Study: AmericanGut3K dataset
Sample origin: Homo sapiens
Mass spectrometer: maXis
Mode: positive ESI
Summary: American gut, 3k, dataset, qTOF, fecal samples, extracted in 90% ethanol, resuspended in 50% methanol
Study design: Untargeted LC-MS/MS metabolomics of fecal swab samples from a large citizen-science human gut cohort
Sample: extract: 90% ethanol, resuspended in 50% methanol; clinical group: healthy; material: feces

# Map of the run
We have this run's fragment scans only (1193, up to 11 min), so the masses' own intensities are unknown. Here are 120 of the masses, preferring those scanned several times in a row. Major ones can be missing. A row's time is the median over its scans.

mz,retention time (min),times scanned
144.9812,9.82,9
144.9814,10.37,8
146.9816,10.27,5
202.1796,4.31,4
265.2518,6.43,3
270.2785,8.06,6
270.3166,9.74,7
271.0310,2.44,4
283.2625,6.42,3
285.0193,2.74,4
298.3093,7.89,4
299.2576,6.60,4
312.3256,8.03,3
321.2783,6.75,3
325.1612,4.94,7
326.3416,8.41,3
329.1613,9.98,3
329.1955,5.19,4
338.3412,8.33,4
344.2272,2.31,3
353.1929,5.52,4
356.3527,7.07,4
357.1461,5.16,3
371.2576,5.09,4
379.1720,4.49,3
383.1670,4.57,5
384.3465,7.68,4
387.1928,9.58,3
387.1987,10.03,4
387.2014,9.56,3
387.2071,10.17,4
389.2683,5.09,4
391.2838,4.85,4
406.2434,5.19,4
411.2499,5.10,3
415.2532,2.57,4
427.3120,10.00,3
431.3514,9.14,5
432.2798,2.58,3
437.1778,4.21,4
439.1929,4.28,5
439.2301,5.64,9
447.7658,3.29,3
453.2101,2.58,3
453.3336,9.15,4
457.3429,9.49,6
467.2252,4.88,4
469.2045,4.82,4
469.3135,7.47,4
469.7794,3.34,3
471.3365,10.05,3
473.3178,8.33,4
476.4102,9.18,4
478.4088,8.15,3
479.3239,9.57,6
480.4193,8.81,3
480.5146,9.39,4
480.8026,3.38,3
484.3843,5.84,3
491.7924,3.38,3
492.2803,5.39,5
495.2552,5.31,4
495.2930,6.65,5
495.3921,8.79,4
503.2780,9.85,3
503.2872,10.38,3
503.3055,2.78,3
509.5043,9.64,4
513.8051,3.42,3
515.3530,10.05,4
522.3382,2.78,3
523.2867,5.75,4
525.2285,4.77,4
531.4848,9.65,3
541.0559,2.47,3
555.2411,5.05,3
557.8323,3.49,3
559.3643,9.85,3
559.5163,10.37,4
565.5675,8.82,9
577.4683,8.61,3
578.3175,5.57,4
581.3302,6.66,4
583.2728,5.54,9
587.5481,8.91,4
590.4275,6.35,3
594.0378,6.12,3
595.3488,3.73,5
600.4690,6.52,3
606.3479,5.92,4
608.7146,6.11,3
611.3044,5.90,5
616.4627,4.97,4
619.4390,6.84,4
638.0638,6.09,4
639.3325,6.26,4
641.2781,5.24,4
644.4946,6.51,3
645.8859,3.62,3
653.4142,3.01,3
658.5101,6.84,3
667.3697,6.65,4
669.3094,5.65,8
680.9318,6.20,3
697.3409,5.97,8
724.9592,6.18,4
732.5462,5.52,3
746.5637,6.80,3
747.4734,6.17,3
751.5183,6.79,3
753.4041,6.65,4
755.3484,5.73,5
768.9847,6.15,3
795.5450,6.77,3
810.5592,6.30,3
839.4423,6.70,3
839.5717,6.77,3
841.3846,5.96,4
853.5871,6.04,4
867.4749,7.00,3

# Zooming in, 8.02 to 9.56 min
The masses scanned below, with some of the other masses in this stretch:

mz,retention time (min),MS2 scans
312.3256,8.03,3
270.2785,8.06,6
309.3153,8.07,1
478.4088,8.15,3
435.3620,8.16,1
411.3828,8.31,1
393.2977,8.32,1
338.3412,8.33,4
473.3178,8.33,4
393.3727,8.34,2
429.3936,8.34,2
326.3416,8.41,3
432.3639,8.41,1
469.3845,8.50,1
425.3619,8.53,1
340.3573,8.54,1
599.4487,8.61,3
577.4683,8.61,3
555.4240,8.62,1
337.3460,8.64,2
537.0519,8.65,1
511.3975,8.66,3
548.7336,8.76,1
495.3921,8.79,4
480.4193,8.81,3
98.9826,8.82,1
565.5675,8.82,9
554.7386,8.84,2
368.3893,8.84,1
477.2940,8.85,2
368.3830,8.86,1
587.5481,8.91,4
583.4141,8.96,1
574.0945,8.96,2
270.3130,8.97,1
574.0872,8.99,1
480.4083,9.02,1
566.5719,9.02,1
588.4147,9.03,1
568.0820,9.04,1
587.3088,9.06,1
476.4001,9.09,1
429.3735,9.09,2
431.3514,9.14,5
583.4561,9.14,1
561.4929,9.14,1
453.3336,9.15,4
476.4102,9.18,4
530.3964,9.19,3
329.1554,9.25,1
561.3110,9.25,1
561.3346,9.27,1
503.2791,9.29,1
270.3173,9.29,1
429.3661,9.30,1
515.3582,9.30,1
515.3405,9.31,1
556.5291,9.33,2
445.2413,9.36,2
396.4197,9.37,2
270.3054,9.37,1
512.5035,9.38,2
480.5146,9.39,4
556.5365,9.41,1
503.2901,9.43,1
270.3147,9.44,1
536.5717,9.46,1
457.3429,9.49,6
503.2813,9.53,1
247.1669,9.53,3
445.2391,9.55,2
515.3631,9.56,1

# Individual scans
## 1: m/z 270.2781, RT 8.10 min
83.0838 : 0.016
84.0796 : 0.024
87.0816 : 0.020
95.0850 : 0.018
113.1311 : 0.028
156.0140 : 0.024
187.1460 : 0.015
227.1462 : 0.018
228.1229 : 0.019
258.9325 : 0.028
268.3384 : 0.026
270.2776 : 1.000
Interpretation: Ion formula C17H36NO+; adduct and structure open. A better scan would help confirm this.

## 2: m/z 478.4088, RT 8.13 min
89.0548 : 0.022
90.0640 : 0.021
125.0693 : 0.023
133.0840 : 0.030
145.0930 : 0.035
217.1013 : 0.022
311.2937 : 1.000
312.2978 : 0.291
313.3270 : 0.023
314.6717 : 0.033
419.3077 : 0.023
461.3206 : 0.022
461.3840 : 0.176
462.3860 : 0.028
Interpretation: Ion formula C26H56NO6+; adduct and structure open. Some main peaks are unassigned, so the spectrum may be mixed.

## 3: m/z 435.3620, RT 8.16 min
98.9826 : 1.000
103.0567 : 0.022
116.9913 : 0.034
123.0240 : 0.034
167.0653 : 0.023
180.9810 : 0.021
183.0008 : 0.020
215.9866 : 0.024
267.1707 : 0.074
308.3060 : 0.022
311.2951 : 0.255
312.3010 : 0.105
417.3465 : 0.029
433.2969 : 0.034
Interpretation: Ion formula probably C24H52O4P+. Some main peaks are unassigned, so the spectrum may be mixed.

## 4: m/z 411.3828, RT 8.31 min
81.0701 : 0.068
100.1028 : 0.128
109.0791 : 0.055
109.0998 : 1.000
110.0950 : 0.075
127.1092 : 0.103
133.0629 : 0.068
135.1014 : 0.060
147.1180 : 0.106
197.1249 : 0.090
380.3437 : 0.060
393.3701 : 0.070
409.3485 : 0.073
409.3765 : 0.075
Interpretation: Ion formula probably C26H51O3+. A better scan would help confirm this.

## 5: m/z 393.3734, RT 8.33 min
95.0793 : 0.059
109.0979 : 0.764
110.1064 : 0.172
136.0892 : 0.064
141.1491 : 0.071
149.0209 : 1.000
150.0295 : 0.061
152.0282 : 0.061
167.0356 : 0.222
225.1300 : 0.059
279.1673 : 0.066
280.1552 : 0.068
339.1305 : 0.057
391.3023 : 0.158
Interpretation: Ion formula C26H49O2+; adduct and structure open. A better scan would help confirm this. Some main peaks are unassigned, so the spectrum may be mixed.

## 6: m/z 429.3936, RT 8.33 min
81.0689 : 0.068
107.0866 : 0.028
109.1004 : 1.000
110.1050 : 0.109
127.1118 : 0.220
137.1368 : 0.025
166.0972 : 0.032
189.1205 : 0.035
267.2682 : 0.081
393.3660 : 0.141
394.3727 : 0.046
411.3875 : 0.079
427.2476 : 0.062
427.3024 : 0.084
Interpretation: Ion formula C26H53O4+; adduct and structure open. A better scan would help confirm this. Confidence 0.91.
Fragment ions:
  81.0689 C6H9+
  109.1004 C8H13+
  127.1118 C8H15O+
  267.2682 C18H35O+

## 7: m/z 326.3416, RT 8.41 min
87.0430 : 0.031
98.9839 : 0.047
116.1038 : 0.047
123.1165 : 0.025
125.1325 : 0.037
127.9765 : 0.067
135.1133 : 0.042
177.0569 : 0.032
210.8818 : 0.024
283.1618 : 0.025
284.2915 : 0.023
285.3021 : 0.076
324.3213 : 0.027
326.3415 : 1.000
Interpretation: Ion formula probably C21H44NO+.

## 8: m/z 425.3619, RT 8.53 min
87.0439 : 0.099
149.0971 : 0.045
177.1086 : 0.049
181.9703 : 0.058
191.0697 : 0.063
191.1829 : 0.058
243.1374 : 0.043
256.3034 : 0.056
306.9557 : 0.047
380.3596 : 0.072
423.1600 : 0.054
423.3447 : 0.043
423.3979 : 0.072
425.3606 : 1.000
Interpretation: Ion formula probably C26H49O4+. A better scan would help confirm this.

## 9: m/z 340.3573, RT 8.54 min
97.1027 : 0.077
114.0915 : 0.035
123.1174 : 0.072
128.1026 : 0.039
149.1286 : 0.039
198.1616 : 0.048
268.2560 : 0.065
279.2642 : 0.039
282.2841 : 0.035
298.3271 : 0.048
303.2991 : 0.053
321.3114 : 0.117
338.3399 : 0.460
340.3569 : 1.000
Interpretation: Ion formula probably C22H46NO+.

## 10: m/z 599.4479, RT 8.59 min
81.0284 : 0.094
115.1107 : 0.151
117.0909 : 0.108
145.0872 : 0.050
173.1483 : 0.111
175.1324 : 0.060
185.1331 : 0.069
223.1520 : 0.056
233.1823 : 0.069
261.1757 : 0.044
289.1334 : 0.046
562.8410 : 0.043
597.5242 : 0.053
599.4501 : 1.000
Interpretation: Ion formula probably C32H64NaO8+. A better scan would help confirm this.

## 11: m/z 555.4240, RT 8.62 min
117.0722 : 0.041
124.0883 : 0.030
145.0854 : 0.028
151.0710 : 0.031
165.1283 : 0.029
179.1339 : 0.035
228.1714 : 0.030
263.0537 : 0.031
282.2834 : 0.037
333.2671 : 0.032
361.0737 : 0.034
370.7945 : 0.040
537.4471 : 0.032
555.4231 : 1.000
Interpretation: Ion formula C30H60NaO7+; adduct and structure open. A better scan would help confirm this.

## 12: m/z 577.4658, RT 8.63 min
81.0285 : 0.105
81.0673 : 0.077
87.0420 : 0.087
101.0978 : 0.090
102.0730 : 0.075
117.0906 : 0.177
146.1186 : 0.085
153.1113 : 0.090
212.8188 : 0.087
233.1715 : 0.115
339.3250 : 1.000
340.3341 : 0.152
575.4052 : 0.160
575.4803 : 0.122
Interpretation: Ion formula probably C32H65O8+. Confidence 0.70.
Fragment ions:
  117.0906 C6H13O2+
  339.3250 C22H43O2+

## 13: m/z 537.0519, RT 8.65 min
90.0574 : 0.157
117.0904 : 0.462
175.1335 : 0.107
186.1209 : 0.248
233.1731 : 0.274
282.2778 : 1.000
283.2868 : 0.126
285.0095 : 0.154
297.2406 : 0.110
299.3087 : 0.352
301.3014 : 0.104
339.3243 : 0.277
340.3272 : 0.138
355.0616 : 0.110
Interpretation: Unassigned.

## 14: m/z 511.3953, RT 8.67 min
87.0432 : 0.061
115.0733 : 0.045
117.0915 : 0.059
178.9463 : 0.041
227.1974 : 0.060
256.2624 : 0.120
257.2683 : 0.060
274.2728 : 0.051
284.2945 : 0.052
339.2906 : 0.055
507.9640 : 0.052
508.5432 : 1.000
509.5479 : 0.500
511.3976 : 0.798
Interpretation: Ion formula probably C28H56NaO6+. A better scan would help confirm this. Some main peaks are unassigned, so the spectrum may be mixed.

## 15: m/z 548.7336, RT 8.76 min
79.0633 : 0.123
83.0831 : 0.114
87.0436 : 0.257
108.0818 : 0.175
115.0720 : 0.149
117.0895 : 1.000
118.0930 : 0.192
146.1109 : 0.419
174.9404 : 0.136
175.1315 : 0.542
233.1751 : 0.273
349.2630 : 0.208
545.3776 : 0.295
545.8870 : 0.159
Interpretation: Low-mass fragments fit 87.0436 C4H7O2+.

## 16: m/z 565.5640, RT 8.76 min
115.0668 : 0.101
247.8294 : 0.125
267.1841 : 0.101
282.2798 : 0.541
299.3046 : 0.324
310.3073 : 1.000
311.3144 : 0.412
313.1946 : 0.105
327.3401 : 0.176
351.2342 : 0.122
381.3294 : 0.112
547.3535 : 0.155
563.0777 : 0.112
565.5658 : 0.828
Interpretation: Ion formula C36H73N2O2+; adduct and structure open. A better scan would help confirm this. Some main peaks are unassigned, so the spectrum may be mixed.

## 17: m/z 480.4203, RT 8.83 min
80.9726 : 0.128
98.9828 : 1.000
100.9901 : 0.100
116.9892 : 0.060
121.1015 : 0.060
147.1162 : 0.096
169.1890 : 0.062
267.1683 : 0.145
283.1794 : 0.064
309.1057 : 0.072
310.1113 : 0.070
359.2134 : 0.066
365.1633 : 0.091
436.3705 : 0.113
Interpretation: Ion formula probably C26H59NO4P+. A better scan would help confirm this.

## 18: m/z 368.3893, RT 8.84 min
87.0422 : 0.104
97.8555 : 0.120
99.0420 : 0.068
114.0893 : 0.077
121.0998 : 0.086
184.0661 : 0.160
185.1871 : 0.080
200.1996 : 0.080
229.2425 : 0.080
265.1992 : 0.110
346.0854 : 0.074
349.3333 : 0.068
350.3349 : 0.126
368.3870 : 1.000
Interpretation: Ion formula probably C24H50NO+. A better scan would help confirm this.

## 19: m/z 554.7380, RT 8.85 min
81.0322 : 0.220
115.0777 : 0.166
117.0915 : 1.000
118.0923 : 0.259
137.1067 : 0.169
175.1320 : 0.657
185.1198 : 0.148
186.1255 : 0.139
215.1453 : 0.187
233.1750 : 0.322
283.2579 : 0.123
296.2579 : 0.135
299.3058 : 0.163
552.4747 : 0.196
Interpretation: Low-mass fragments fit 137.1067 C8H13N2+, 117.0915 C6H13O2+.

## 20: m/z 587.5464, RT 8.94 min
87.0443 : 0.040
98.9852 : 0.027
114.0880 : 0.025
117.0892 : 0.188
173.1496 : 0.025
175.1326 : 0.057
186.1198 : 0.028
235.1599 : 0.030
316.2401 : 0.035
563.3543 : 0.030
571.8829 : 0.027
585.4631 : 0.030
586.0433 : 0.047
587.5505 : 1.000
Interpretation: Ion formula probably C36H72N2NaO2+. Another ion of the same compound would help confirm this.

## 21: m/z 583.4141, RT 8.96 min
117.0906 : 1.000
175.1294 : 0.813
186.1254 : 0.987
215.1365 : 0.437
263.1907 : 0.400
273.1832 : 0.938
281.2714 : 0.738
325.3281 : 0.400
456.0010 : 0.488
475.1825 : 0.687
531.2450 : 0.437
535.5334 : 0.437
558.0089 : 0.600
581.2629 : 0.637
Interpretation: Ion formula probably C40H55O3+. Some main peaks are unassigned, so the spectrum may be mixed.

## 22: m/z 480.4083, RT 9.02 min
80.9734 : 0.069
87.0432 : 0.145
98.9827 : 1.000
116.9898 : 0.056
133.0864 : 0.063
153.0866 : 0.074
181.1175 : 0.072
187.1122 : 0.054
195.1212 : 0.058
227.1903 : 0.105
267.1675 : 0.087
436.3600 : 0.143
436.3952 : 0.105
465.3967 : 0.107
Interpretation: Low-mass fragments fit 133.0864 C6H13O3+, 87.0432 C4H7O2+.

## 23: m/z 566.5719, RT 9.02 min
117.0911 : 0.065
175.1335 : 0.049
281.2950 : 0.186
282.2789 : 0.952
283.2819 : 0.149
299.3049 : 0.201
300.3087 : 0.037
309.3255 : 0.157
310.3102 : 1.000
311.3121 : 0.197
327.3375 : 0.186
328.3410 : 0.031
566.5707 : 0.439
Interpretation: [M+H]+ of C36H72N2O2; a weak lead is N-[2-(hexadecanoylamino)ethyl]octadecanamide, CCCCCCCCCCCCCCCCCC(=O)NCCNC(=O)CCCCCCCCCCCCCCC or something close to it. What was isolated is the M+1 isotope of that ion. Confidence 0.63.

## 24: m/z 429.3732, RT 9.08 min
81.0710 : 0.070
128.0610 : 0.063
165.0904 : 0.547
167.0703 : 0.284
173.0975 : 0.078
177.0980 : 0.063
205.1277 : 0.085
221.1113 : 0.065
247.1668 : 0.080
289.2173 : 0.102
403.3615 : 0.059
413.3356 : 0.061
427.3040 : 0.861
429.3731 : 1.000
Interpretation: Ion formula probably C29H49O2+.

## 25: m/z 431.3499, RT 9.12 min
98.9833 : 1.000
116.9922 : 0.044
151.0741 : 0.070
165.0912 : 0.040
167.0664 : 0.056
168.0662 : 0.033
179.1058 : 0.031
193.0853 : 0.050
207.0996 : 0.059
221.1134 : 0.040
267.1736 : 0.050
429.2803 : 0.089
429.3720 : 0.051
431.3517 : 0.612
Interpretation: Ion formula probably C28H47O3+. A better scan would help confirm this. Some main peaks are unassigned, so the spectrum may be mixed.

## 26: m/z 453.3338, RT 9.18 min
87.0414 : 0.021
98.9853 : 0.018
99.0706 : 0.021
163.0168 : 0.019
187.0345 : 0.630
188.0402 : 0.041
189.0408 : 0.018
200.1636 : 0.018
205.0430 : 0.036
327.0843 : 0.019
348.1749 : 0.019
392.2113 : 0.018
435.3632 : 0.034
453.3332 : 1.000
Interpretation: Ion formula probably C30H45O3+. A better scan would help confirm this.

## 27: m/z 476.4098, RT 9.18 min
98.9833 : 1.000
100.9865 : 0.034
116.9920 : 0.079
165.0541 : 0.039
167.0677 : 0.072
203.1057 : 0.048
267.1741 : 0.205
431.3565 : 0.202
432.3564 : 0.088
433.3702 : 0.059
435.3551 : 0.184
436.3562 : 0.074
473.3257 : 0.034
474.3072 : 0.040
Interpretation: Ion formula probably C30H54NO3+. A better scan would help confirm this. Some main peaks are unassigned, so the spectrum may be mixed.

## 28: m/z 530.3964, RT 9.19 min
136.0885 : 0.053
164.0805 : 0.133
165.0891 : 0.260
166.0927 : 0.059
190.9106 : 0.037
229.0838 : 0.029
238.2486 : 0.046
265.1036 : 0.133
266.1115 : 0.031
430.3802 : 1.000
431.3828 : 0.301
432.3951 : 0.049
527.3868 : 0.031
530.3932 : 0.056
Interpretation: Ion formula probably C34H53NNaO2+. Another ion of the same compound would help confirm this. Confidence 0.68.
Fragment ions:
  165.0891 C8H14NaO2+
  430.3802 C29H50O2+•
  530.3932 precursor

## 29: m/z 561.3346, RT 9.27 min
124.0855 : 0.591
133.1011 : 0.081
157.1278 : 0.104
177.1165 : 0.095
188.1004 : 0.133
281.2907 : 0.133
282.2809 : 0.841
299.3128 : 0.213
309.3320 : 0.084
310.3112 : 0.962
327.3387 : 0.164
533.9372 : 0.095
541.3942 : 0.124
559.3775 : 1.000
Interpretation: Low-mass fragments fit 133.1011 C10H13+.

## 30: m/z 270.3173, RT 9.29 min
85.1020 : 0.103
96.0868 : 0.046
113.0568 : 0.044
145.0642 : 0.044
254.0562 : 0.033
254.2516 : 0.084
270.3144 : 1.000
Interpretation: Ion formula probably C18H40N+. A better scan would help confirm this.

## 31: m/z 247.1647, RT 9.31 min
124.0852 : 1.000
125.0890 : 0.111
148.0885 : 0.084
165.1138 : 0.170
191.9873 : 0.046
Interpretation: Ion formula probably C12H19N6+. A better scan would help confirm this. Some main peaks are unassigned, so the spectrum may be mixed.

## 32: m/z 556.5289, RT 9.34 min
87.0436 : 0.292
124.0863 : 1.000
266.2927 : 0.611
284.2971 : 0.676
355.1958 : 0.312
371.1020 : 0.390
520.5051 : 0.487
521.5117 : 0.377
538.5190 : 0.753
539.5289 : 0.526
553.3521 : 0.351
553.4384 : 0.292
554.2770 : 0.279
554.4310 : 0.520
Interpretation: Mass differences fit H2O to 538.5190, 2 H2O to 520.5051. Low-mass fragments fit 124.0863 C6H10N3+, 87.0436 C4H7O2+.

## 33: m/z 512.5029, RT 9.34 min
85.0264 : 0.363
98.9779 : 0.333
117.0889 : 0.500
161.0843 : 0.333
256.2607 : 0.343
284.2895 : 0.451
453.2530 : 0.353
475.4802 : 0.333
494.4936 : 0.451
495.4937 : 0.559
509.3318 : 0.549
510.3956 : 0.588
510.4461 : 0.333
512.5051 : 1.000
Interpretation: Ion formula probably C32H66NO3+. Some main peaks are unassigned, so the spectrum may be mixed.

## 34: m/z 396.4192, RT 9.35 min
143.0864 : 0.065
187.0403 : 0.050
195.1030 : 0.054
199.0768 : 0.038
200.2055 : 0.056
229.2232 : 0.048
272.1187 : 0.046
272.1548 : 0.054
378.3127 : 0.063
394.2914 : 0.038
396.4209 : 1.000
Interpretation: Ion formula probably C26H54NO+. A better scan would help confirm this.

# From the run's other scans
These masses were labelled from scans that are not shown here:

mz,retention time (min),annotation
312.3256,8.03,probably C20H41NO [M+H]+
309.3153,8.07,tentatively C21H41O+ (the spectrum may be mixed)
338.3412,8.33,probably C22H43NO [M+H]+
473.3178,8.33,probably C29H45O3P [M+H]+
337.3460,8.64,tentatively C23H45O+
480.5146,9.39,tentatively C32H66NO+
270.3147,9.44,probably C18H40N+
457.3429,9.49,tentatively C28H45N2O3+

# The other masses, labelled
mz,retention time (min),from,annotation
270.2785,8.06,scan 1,probably C17H36NO+
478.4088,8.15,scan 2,probably C26H56NO6+ (the spectrum may be mixed)
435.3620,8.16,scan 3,tentatively C24H52O4P+ (the spectrum may be mixed)
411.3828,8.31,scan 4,tentatively C26H51O3+
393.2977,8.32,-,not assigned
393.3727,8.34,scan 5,probably C26H49O2+ (the spectrum may be mixed)
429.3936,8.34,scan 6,probably C26H53O4+
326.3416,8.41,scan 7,tentatively C21H44NO+
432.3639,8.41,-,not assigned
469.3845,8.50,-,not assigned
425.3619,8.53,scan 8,tentatively C26H49O4+
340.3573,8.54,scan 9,tentatively C22H46NO+
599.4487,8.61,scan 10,tentatively C32H64NaO8+
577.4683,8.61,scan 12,tentatively C32H65O8+
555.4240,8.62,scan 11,probably C30H60NaO7+
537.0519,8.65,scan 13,not assigned
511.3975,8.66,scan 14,tentatively C28H56NaO6+ (the spectrum may be mixed)
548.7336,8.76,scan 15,not assigned
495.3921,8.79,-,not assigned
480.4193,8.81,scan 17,tentatively C26H59NO4P+
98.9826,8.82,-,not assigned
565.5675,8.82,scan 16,probably C36H73N2O2+ (the spectrum may be mixed)
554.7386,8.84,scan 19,not assigned
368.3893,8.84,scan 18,tentatively C24H50NO+
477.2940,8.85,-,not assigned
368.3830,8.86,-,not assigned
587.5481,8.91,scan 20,tentatively C36H72N2NaO2+
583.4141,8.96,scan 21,tentatively C40H55O3+ (the spectrum may be mixed)
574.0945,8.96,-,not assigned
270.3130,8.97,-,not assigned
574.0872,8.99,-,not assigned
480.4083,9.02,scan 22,not assigned
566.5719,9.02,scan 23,perhaps an isotope peak of C36H73N2O2+
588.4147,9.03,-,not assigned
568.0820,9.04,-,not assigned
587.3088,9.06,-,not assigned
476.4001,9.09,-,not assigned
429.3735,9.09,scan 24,tentatively C29H49O2+
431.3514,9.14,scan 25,tentatively C28H47O3+ (the spectrum may be mixed)
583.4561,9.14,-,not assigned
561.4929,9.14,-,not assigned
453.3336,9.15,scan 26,tentatively C30H45O3+
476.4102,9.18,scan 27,tentatively C30H54NO3+ (the spectrum may be mixed)
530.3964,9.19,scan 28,tentatively C34H53NNaO2+
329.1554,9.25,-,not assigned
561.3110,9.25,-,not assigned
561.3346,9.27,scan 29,not assigned
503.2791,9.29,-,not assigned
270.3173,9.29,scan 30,tentatively C18H40N+
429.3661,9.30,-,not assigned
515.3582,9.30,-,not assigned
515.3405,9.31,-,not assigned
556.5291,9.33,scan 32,not assigned
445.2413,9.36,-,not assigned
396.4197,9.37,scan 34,tentatively C26H54NO+
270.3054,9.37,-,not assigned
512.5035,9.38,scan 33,tentatively C32H66NO3+ (the spectrum may be mixed)
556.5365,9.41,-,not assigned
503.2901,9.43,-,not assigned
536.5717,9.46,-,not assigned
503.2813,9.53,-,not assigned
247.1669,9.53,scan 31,tentatively C12H19N6+ (the spectrum may be mixed)
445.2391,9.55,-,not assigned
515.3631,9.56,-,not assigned